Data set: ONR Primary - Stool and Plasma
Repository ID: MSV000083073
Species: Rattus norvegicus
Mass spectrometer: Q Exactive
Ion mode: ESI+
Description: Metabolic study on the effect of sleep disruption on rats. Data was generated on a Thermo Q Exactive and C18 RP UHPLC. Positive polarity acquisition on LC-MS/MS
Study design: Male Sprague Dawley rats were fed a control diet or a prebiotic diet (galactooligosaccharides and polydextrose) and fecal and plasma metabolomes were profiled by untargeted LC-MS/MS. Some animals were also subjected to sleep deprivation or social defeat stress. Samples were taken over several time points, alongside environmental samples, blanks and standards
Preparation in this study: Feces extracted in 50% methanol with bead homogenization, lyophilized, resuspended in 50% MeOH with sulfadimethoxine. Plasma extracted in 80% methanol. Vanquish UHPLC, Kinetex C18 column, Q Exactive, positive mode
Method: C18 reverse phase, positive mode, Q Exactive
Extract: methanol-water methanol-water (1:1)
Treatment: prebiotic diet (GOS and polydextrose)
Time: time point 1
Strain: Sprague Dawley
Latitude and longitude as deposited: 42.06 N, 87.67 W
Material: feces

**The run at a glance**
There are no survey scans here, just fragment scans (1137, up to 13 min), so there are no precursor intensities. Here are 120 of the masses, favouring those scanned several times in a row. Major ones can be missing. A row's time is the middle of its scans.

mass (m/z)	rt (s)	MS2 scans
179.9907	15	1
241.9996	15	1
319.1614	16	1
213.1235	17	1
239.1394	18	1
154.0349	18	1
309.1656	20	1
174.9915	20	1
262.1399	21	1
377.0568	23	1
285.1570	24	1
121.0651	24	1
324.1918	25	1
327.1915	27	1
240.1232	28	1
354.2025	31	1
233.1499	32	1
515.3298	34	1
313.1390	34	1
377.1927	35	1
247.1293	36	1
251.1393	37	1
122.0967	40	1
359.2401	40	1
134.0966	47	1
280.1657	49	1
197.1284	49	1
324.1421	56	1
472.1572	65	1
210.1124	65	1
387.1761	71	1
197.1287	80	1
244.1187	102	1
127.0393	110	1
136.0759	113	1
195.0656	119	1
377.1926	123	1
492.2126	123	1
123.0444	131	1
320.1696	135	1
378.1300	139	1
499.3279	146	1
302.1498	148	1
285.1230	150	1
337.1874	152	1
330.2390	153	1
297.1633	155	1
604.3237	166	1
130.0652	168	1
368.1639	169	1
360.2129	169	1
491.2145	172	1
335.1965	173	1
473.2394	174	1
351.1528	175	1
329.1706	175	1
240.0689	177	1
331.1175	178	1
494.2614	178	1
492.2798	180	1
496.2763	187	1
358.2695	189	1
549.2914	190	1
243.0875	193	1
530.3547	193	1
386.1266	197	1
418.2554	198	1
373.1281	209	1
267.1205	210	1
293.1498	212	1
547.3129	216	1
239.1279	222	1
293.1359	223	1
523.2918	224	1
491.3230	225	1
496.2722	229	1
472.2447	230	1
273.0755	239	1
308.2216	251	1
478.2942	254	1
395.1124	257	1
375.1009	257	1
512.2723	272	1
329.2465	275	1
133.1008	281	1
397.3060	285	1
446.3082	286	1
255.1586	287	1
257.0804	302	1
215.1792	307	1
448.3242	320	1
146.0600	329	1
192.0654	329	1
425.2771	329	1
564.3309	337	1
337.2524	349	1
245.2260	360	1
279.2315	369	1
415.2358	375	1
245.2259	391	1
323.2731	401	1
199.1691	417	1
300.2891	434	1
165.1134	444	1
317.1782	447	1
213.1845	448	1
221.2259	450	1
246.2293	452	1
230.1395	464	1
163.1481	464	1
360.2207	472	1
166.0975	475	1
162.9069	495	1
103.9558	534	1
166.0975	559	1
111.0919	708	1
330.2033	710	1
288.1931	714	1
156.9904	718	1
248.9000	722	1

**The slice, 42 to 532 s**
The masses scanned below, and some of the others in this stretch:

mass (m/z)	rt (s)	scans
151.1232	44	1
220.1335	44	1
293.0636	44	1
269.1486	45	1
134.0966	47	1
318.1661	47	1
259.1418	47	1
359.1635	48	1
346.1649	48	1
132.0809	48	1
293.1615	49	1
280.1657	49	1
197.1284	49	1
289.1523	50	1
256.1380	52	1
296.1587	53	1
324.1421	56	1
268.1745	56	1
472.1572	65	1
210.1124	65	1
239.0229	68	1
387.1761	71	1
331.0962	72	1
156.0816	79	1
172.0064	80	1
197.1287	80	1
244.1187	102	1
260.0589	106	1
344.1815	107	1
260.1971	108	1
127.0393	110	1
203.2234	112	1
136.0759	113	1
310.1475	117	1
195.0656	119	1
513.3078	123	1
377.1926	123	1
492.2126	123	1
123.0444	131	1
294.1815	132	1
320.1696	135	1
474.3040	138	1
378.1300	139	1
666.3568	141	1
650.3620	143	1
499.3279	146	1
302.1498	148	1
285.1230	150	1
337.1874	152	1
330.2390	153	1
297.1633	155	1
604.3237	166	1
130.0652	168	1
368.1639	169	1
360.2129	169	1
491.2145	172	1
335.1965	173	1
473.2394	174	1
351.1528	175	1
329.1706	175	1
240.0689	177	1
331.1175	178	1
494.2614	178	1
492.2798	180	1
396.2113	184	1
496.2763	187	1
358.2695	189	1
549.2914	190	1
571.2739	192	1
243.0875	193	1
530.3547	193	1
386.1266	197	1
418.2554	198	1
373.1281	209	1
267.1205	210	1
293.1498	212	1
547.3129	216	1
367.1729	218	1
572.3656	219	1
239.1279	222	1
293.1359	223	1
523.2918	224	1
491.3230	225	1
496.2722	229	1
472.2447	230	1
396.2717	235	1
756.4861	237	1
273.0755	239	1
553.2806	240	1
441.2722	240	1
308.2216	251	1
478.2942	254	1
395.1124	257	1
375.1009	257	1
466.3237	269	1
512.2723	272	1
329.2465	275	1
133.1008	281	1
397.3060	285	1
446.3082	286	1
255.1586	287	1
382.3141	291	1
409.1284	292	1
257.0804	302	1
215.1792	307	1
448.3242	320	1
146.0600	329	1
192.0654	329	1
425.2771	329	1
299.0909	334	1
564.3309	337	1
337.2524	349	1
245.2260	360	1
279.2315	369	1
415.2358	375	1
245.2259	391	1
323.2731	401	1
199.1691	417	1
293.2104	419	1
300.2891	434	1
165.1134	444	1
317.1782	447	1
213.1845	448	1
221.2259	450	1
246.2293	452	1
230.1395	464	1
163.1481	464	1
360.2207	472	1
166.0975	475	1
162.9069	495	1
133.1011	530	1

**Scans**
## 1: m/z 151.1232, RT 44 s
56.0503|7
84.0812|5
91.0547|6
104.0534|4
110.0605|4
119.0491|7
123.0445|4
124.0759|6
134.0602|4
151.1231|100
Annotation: Tentative composition C9H15N2+. This scan alone may not settle the call.

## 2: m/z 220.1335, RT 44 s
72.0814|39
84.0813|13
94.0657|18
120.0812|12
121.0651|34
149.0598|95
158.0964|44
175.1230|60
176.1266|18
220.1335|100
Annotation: Tentative composition C13H18NO2+. Estimated probability 0.69.
Annotated peaks: 72.0814 C4H10N+; 84.0813 C5H10N+; 94.0657 C6H8N+; 120.0812 C8H10N+; 121.0651 C8H9O+ (C5H9NO lost); 149.0598 C9H9O2+ (C4H9N lost); 158.0964 C11H12N+ (C2H6O2 lost); 220.1335 C13H18NO2+ (precursor)

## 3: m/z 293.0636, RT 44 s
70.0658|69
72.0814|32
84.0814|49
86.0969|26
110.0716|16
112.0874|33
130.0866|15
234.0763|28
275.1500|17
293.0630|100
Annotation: Small ions: 130.0866 C6H12NO2+, 110.0716 C5H8N3+, 86.0969 C5H12N+, 84.0814 C5H10N+, 72.0814 C4H10N+, 70.0658 C4H8N+.

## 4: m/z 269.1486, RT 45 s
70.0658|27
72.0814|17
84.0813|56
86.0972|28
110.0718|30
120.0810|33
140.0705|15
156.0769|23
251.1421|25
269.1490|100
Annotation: Small ions: 120.0810 C8H10N+, 86.0972 C5H12N+, 84.0813 C5H10N+, 72.0814 C4H10N+, 70.0658 C4H8N+.

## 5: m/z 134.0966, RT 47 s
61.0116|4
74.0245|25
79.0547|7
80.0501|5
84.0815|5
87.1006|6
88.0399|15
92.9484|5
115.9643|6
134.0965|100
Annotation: Tentative composition C9H12N+. May be an in-source fragment.

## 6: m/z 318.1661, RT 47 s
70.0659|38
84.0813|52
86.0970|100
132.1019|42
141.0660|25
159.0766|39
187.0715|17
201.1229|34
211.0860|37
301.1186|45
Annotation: Likely formula C13H23N3O6 ([M+H]+, ion C13H24N3O6+). This scan alone may not settle the call. Estimated probability 0.81.
Annotated peaks: 70.0659 C4H8N+; 84.0813 C5H10N+; 86.0970 C5H12N+; 132.1019 C6H14NO2+; 141.0660 C6H9N2O2+; 159.0766 C6H11N2O3+; 187.0715 C7H11N2O4+; 201.1229 C9H17N2O3+
Candidates for C13H23N3O6 [M+H]+, with the chance of each: 0.24 Gly-Glu-Leu, CC(C)CC(NC(=O)C(CCC(=O)O)NC(=O)CN)C(=O)O; 0.07 Gly-Glu-Ile, CCC(C)C(NC(=O)C(CCC(=O)O)NC(=O)CN)C(=O)O; 0.69 none of these

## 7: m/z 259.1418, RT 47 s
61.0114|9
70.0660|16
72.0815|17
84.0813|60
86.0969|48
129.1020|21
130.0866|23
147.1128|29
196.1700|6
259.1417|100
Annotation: Likely formula C13H20N2O2 ([M+Na]+, ion C13H20N2NaO2+). This ion alone may not settle the call. Estimated probability 0.88.
Annotated peaks: 70.0660 C4H8N+; 72.0815 C4H10N+; 84.0813 C5H10N+; 86.0969 C5H12N+; 129.1020 C6H13N2O+; 130.0866 C6H12NO2+; 147.1128 C6H15N2O2+; 259.1417 C13H20N2NaO2+ (precursor)

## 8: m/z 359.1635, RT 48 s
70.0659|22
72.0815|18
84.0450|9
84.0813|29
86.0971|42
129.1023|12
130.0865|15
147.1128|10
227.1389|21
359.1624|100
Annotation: Ranked ion formulas (unconfirmed): C16H27N2O5S+, score 0.21. Small ions: 147.1128 C6H15N2O2+, 130.0865 C6H12NO2+, 129.1023 C6H13N2O+, 86.0971 C5H12N+, 84.0813 C5H10N+, 84.0450 C4H6NO+, 72.0815 C4H10N+, 70.0659 C4H8N+.

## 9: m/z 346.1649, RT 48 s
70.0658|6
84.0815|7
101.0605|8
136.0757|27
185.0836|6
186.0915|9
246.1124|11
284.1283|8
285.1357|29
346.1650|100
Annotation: Small ions: 101.0605 C5H9O2+, 84.0815 C5H10N+, 70.0658 C4H8N+.

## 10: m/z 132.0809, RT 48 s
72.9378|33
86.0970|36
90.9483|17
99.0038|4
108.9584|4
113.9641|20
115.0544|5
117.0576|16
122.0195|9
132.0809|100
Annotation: Tentative composition C9H10N+.

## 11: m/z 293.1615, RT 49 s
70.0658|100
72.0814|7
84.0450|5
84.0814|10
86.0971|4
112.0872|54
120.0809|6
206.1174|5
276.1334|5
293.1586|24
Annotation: Tentative composition C14H21N4O3+. Estimated probability 0.58.
Annotated peaks: 70.0658 C4H8N+; 72.0814 C4H10N+; 84.0450 C4H6NO+; 84.0814 C5H10N+; 86.0971 C5H12N+; 112.0872 C5H10N3+; 120.0809 C8H10N+; 206.1174 C12H16NO2+ (C2H5N3O lost); 293.1586 C14H21N4O3+ (precursor)

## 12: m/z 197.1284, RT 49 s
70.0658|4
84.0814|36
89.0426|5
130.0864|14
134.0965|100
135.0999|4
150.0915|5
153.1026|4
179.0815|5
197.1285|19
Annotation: Tentatively alpha-Amino-1H-pyrrole-1-hexanoic acid, NC(CCCCn1cccc1)C(=O)O (C10H16N2O2, [M+H]+). Estimated probability 0.69. Likely class: Carboxylic acids and derivatives.
Annotated peaks: 84.0814 C5H10N+; 130.0864 C6H12NO2+ (C4H5N lost); 134.0965 C9H12N+ (CH5NO2 lost); 150.0915 C9H12NO+ (CH5NO lost); 197.1285 C10H17N2O2+ (precursor)
Candidates for C10H16N2O2 [M+H]+, with the chance of each: 0.69 alpha-Amino-1H-pyrrole-1-hexanoic acid, NC(CCCCn1cccc1)C(=O)O; 0.31 none of these

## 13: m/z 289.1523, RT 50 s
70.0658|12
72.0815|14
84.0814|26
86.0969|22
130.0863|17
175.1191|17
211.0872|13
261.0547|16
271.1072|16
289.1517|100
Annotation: Likely COc1cc(CCC(=O)NCCCCN)ccc1O (C14H22N2O3, [M+Na]+). Estimated probability 0.71. Likely class: Phenols. This ion alone may not settle the call.
Annotated peaks: 70.0658 C4H8N+; 72.0815 C4H10N+; 84.0814 C5H10N+; 86.0969 C5H12N+; 130.0863 C6H12NO2+; 289.1517 C14H22N2NaO3+ (precursor)

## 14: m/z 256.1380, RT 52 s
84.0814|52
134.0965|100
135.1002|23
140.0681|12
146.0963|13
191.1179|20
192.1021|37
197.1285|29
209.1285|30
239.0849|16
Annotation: Small ions: 134.0965 C9H12N+, 84.0814 C5H10N+.

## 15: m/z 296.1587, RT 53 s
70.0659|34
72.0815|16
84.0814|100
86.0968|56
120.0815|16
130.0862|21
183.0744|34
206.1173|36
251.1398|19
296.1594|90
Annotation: Small ions: 86.0968 C5H12N+, 84.0814 C5H10N+, 72.0815 C4H10N+, 70.0659 C4H8N+.

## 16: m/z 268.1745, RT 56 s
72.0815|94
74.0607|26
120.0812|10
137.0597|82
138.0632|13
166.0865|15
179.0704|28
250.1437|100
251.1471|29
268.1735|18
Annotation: Small ions: 120.0812 C8H10N+, 74.0607 C3H8NO+, 72.0815 C4H10N+.

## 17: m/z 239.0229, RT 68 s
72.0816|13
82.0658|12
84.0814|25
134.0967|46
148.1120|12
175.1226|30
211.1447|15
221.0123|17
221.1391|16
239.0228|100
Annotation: Neutral losses: H2O to 221.0123.

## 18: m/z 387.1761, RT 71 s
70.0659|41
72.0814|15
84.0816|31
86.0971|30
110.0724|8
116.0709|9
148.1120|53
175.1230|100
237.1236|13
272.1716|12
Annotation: Ranked ion formulas (unconfirmed): C17H27N2O8+, score 0.41. Small ions: 148.1120 C10H14N+, 116.0709 C5H10NO2+, 86.0971 C5H12N+, 84.0816 C5H10N+, 72.0814 C4H10N+, 70.0659 C4H8N+.

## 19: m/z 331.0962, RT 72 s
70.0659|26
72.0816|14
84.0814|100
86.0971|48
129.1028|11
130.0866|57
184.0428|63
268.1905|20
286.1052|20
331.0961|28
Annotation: Small ions: 130.0866 C6H12NO2+, 129.1028 C6H13N2O+, 86.0971 C5H12N+, 84.0814 C5H10N+, 72.0816 C4H10N+, 70.0659 C4H8N+.

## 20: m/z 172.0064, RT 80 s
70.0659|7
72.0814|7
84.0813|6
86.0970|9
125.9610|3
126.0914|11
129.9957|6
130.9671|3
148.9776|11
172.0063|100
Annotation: Neutral losses: C2H2O to 129.9957.

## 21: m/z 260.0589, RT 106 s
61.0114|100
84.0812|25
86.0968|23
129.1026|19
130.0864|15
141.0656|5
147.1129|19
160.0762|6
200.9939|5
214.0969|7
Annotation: Ranked ion formulas (unconfirmed): C10H14NO5S+, score 0.33. Small ions: 130.0864 C6H12NO2+, 86.0968 C5H12N+, 84.0812 C5H10N+.

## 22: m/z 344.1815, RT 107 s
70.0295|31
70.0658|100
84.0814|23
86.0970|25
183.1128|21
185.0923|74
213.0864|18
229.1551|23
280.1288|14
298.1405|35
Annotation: [M+H]+ of C15H25N3O6; a weak lead is Asp-Pro-Ile, CCC(C)C(NC(=O)C1CCCN1C(=O)C(N)CC(=O)O)C(=O)O or something close to it. Estimated probability 0.51.
Annotated peaks: 70.0295 C3H4NO+; 70.0658 C4H8N+; 84.0814 C5H10N+; 86.0970 C5H12N+; 183.1128 C9H15N2O2+; 185.0923 C8H13N2O3+; 213.0864 C9H13N2O4+; 229.1551 C11H21N2O3+; 280.1288 C13H18N3O4+; 298.1405 C13H20N3O5+ (C2H6O lost)
Candidates for C15H25N3O6 [M+H]+, with the chance of each: 0.14 Asp-Pro-Ile, CCC(C)C(NC(=O)C1CCCN1C(=O)C(N)CC(=O)O)C(=O)O; 0.05 Asp-Pro-Leu, CC(C)CC(NC(=O)C1CCCN1C(=O)C(N)CC(=O)O)C(=O)O; 0.04 Asp-Ile-Pro, CCC(C)C(NC(=O)C(N)CC(=O)O)C(=O)N1CCCC1C(=O)O; 0.03 Pro-Asp-Ile, CCC(C)C(NC(=O)C(CC(=O)O)NC(=O)C1CCCN1)C(=O)O; 0.74 none of these

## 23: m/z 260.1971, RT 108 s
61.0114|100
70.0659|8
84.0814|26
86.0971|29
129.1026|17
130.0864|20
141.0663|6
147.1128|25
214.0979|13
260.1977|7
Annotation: Likely formula C12H25N3O3 ([M+H]+, ion C12H26N3O3+). Estimated probability 0.76. Likely class: Carboxylic acids and derivatives.
Annotated peaks: 70.0659 C4H8N+; 84.0814 C5H10N+; 86.0971 C5H12N+; 129.1026 C6H13N2O+; 130.0864 C6H12NO2+; 141.0663 C6H9N2O2+; 147.1128 C6H15N2O2+; 260.1977 C12H26N3O3+ (precursor)

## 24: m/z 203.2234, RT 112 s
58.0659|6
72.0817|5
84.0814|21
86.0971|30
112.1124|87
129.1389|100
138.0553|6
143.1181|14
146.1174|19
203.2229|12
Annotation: Likely Spermine, NCCCNCCCCNCCCN (C10H26N4, [M+H]+). Estimated probability 0.84. Likely class: Organonitrogen compounds. This scan alone may not settle the call.
Annotated peaks: 58.0659 C3H8N+; 72.0817 C4H10N+; 84.0814 C5H10N+; 86.0971 C5H12N+; 129.1389 C7H17N2+ (C3H10N2 lost); 203.2229 C10H27N4+ (precursor)
Candidates for C10H26N4 [M+H]+, with the chance of each: 0.84 Spermine, NCCCNCCCCNCCCN; 0.16 none of these

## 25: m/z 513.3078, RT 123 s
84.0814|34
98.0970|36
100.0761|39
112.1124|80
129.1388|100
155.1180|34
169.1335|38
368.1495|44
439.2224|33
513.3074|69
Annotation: Small ions: 129.1388 C7H17N2+, 112.1124 C7H14N+, 100.0761 C5H10NO+, 98.0970 C6H12N+, 84.0814 C5H10N+.

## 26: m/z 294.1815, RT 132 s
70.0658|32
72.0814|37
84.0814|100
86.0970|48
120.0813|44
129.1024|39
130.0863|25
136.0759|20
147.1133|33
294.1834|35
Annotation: Likely formula C15H23N3O3 ([M+H]+, ion C15H24N3O3+). Estimated probability 0.75.
Annotated peaks: 70.0658 C4H8N+; 72.0814 C4H10N+; 84.0814 C5H10N+; 86.0970 C5H12N+; 120.0813 C8H10N+; 129.1024 C6H13N2O+; 130.0863 C6H12NO2+; 136.0759 C8H10NO+; 147.1133 C6H15N2O2+; 294.1834 C15H24N3O3+ (precursor)

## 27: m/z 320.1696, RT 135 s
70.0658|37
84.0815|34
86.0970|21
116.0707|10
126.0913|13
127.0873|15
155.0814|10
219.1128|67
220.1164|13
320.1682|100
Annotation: Small ions: 127.0873 C6H11N2O+, 116.0707 C5H10NO2+, 86.0970 C5H12N+, 84.0815 C5H10N+, 70.0658 C4H8N+.

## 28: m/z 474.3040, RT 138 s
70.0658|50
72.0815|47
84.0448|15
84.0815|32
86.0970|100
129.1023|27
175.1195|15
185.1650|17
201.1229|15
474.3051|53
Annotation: Small ions: 86.0970 C5H12N+, 84.0815 C5H10N+, 84.0448 C4H6NO+, 72.0815 C4H10N+, 70.0658 C4H8N+.

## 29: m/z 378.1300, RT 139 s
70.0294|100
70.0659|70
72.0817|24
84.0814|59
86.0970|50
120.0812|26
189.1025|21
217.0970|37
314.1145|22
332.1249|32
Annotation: Likely formula C17H19N3O7 ([M+H]+, ion C17H20N3O7+). Estimated probability 0.75.
Annotated peaks: 70.0294 C3H4NO+; 70.0659 C4H8N+; 72.0817 C4H10N+; 84.0814 C5H10N+; 86.0970 C5H12N+; 120.0812 C8H10N+; 189.1025 C11H13N2O+; 217.0970 C12H13N2O2+; 314.1145 C16H16N3O4+ (CH2O2 + H2O lost); 332.1249 C16H18N3O5+ (CH2O2 lost)
Candidates for C17H19N3O7 [M+H]+, with the chance of each: 0.15 O=C(O)CC(NC(=O)CC1NC(=O)C(Cc2ccccc2)NC1=O)C(=O)O; 0.04 O=C(O)CC1NC(=O)C(CC(=O)O)NC(=O)C(Cc2ccccc2)NC1=O (in silico); 0.81 none of these

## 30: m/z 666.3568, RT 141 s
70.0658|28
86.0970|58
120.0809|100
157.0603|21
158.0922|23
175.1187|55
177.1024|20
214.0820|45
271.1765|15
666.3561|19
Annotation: Small ions: 158.0922 C6H12N3O2+, 157.0603 C6H9N2O3+, 120.0809 C8H10N+, 86.0970 C5H12N+, 70.0658 C4H8N+.

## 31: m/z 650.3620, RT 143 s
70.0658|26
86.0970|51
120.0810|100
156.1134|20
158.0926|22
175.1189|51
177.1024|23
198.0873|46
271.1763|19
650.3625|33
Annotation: Small ions: 158.0926 C6H12N3O2+, 156.1134 C7H14N3O+, 120.0810 C8H10N+, 86.0970 C5H12N+, 70.0658 C4H8N+.

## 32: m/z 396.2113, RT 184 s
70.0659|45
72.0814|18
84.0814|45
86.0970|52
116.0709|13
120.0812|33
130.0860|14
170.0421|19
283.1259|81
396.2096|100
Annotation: Likely formula C17H31N3O6 ([M+Na]+, ion C17H31N3NaO6+). This ion alone may not settle the call. Estimated probability 0.77.
Annotated peaks: 70.0659 C4H8N+; 72.0814 C4H10N+; 84.0814 C5H10N+; 86.0970 C5H12N+; 116.0709 C5H10NO2+; 120.0812 C8H10N+; 130.0860 C6H12NO2+; 170.0421 C5H9NNaO4+; 283.1259 C11H20N2NaO5+; 396.2096 C17H31N3NaO6+ (precursor)

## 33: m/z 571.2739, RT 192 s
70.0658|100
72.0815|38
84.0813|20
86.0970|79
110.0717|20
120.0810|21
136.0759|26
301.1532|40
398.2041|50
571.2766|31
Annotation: Tentative composition C27H40N4NaO8+. This ion alone may not settle the call. Estimated probability 0.67.
Annotated peaks: 70.0658 C4H8N+; 72.0815 C4H10N+; 84.0813 C5H10N+; 86.0970 C5H12N+; 110.0717 C5H8N3+; 120.0810 C8H10N+; 136.0759 C8H10NO+; 301.1532 C15H22N2NaO3+; 398.2041 C20H29N3NaO4+; 571.2766 C27H40N4NaO8+ (precursor)

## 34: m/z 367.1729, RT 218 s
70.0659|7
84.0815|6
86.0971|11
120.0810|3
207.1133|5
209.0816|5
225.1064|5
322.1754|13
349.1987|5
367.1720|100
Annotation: Small ions: 120.0810 C8H10N+, 86.0971 C5H12N+, 84.0815 C5H10N+, 70.0659 C4H8N+.

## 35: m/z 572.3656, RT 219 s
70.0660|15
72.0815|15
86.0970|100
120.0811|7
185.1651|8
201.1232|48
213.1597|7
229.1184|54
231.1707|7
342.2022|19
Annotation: Small ions: 120.0811 C8H10N+, 86.0970 C5H12N+, 72.0815 C4H10N+.

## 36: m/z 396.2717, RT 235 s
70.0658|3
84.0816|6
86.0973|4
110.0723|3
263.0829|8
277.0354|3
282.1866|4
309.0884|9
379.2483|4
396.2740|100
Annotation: Small ions: 86.0973 C5H12N+, 84.0816 C5H10N+, 70.0658 C4H8N+.

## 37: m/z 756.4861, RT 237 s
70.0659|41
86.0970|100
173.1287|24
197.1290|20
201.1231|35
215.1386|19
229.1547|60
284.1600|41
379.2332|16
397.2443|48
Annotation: Small ions: 86.0970 C5H12N+, 70.0659 C4H8N+.

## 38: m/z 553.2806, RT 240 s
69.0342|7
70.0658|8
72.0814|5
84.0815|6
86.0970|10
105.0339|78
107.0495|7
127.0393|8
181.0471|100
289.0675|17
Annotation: Small ions: 127.0393 C6H7O3+, 107.0495 C7H7O+, 86.0970 C5H12N+, 84.0815 C5H10N+, 72.0814 C4H10N+, 70.0658 C4H8N+, 69.0342 C4H5O+.

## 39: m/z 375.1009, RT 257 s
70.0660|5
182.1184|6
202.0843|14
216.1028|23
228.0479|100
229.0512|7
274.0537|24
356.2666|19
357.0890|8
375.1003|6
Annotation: Ranked ion formulas (unconfirmed): C18H19N2O5S+, score 0.59. The first would be C18H18N2O5S as [M+H]+. Assuming C18H19N2O5S+: assigned product ions: 274.0537 C14H12NO3S+, 228.0479 C13H10NOS+, 216.1028 C13H14NO2+, 70.0660 C4H8N+.

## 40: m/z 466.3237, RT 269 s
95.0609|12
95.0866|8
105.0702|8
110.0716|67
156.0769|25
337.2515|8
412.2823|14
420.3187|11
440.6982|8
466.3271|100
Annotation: Neutral losses: CH2O2 to 420.3187. Small ions: 156.0769 C6H10N3O2+, 110.0716 C5H8N3+, 105.0702 C8H9+, 95.0609 C5H7N2+.

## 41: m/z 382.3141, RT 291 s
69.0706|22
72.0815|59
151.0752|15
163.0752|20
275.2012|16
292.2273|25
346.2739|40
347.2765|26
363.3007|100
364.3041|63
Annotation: Tentative composition C22H41N2O3+. What was isolated is the M+1 isotope of that ion. Estimated probability 0.74.

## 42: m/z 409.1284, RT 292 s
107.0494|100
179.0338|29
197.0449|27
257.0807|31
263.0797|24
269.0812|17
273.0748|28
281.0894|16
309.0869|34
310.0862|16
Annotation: Likely formula C23H20O7 ([M+H]+, ion C23H21O7+). This scan alone may not settle the call. Estimated probability 0.91.
Annotated peaks: 107.0494 C7H7O+; 179.0338 C9H7O4+; 197.0449 C9H9O5+; 257.0807 C15H13O4+; 269.0812 C16H13O4+

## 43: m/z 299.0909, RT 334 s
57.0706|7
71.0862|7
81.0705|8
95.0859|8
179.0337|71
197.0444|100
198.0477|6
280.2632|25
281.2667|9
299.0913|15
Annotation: Tentative composition C17H15O5+. The call may need more than this one scan. Estimated probability 0.61.
Annotated peaks: 81.0705 C6H9+; 179.0337 C9H7O4+; 197.0444 C9H9O5+; 299.0913 C17H15O5+ (precursor)

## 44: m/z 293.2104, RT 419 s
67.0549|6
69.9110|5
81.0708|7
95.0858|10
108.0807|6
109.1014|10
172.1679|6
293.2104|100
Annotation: Tentative composition C18H29O3+. Estimated probability 0.76.
Annotated peaks: 67.0549 C5H7+; 81.0708 C6H9+; 95.0858 C7H11+; 109.1014 C8H13+; 293.2104 C18H29O3+ (precursor)

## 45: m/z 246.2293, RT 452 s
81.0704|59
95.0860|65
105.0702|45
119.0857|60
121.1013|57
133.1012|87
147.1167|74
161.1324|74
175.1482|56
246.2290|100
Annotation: Tentative composition C18H29+. What was isolated is the M+1 isotope of that ion. Estimated probability 0.69.

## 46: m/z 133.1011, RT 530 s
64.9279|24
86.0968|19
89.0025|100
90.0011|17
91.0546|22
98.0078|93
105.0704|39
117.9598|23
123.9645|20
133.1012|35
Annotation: Neutral losses: C2H4 to 105.0704, C3H6 to 91.0546. Small ions: 105.0704 C8H9+, 91.0546 C7H7+.

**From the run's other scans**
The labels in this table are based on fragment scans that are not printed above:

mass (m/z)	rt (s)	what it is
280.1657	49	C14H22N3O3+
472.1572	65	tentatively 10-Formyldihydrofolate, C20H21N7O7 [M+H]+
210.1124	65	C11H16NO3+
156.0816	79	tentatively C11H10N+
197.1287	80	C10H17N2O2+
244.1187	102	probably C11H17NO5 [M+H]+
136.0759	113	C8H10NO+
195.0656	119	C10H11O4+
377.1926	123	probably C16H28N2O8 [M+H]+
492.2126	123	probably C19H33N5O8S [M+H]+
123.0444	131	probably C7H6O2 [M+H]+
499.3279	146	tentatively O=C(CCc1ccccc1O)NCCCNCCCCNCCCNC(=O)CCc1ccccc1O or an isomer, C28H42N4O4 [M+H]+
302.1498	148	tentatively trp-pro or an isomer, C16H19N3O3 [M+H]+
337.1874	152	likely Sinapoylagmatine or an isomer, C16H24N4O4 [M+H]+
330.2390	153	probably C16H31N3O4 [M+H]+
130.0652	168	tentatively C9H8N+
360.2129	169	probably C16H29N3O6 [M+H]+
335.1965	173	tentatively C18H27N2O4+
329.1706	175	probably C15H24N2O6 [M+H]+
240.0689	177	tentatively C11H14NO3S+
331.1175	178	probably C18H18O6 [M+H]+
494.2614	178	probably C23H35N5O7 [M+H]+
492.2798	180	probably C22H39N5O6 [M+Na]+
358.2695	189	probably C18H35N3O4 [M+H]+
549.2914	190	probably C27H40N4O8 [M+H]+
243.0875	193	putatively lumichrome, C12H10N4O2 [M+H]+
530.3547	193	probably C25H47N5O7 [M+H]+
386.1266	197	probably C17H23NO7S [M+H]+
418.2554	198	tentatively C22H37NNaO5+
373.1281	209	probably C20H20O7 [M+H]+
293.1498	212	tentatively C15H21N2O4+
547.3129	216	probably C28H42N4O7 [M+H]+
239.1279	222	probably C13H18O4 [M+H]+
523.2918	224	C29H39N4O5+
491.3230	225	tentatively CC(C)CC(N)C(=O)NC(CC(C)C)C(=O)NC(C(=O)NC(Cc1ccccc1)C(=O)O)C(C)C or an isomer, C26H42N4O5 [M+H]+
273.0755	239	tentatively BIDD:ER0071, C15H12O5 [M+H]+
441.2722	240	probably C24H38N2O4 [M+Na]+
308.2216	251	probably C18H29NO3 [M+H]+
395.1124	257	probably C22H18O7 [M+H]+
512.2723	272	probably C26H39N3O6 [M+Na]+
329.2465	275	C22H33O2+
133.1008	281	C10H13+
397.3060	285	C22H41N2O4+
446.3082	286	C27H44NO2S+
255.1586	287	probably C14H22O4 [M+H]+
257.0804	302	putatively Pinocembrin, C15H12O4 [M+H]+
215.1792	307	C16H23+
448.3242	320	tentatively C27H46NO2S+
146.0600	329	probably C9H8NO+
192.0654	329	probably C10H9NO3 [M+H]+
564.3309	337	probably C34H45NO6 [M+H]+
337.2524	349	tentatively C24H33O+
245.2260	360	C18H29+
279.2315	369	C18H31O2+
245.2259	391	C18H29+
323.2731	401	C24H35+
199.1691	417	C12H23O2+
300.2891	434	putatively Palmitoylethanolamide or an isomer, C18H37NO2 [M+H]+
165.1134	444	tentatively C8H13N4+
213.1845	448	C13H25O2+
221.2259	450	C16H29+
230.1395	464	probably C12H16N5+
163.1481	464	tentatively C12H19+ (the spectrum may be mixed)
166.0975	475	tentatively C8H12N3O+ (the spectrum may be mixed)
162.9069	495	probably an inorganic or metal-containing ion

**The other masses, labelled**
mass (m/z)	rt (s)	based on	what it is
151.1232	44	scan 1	tentatively C9H15N2+
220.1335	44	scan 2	tentatively C13H18NO2+
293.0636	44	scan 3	unknown
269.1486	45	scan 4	unknown
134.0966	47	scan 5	tentatively C9H12N+
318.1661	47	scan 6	probably C13H23N3O6 [M+H]+
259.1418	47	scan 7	probably C13H20N2O2 [M+Na]+
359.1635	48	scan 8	unknown
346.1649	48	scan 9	unknown
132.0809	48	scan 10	tentatively C9H10N+
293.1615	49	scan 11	tentatively C14H21N4O3+
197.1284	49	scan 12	tentatively alpha-Amino-1H-pyrrole-1-hexanoic acid, C10H16N2O2 [M+H]+
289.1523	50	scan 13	likely COc1cc(CCC(=O)NCCCCN)ccc1O, C14H22N2O3 [M+Na]+
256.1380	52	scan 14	unknown
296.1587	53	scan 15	unknown
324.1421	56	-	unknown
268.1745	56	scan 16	unknown
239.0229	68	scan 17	unknown
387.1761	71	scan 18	unknown
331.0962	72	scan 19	unknown
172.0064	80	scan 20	unknown
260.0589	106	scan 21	unknown
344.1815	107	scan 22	tentatively Asp-Pro-Ile or an isomer, C15H25N3O6 [M+H]+
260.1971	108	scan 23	probably C12H25N3O3 [M+H]+
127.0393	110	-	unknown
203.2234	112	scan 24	likely Spermine, C10H26N4 [M+H]+
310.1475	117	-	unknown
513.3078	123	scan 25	unknown
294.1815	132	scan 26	probably C15H23N3O3 [M+H]+
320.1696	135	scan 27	unknown
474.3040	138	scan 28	unknown
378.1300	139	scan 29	probably C17H19N3O7 [M+H]+
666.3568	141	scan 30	unknown
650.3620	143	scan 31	unknown
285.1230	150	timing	probably [M+H-NH3]+ of the molecule that gives 302.1498 (tentatively trp-pro or an isomer)
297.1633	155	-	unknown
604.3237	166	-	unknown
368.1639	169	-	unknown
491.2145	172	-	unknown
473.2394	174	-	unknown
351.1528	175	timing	probably [M+Na]+ of the molecule that gives 329.1706 (C15H24N2O6)
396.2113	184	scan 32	probably C17H31N3O6 [M+Na]+
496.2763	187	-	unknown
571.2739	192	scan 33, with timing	probably [M+Na]+ of the molecule that gives 549.2914 (C27H40N4O8)
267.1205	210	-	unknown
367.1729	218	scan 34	unknown
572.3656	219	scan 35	unknown
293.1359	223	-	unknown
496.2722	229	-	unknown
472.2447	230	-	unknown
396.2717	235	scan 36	unknown
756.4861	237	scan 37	unknown
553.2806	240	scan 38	unknown
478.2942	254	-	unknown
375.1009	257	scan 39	unknown
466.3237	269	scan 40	unknown
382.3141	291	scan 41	perhaps an isotope peak of C22H41N2O3+
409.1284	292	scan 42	probably C23H20O7 [M+H]+
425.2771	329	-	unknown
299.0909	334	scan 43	tentatively C17H15O5+
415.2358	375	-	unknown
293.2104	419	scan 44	tentatively C18H29O3+
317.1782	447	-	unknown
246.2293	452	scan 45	perhaps an isotope peak of C18H29+
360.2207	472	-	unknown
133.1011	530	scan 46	unknown

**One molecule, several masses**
- At 148 s, 2 masses probably come from one molecule, tentatively trp-pro or an isomer (C16H19N3O3): 302.1498 [M+H]+ and 285.1230 [M+H-NH3]+.
- At 175 s, 2 masses probably come from one molecule, C15H24N2O6: 329.1706 [M+H]+ and 351.1528 [M+Na]+.
- At 190 s, 2 masses probably come from one molecule, C27H40N4O8: 549.2914 [M+H]+ and 571.2739 [M+Na]+.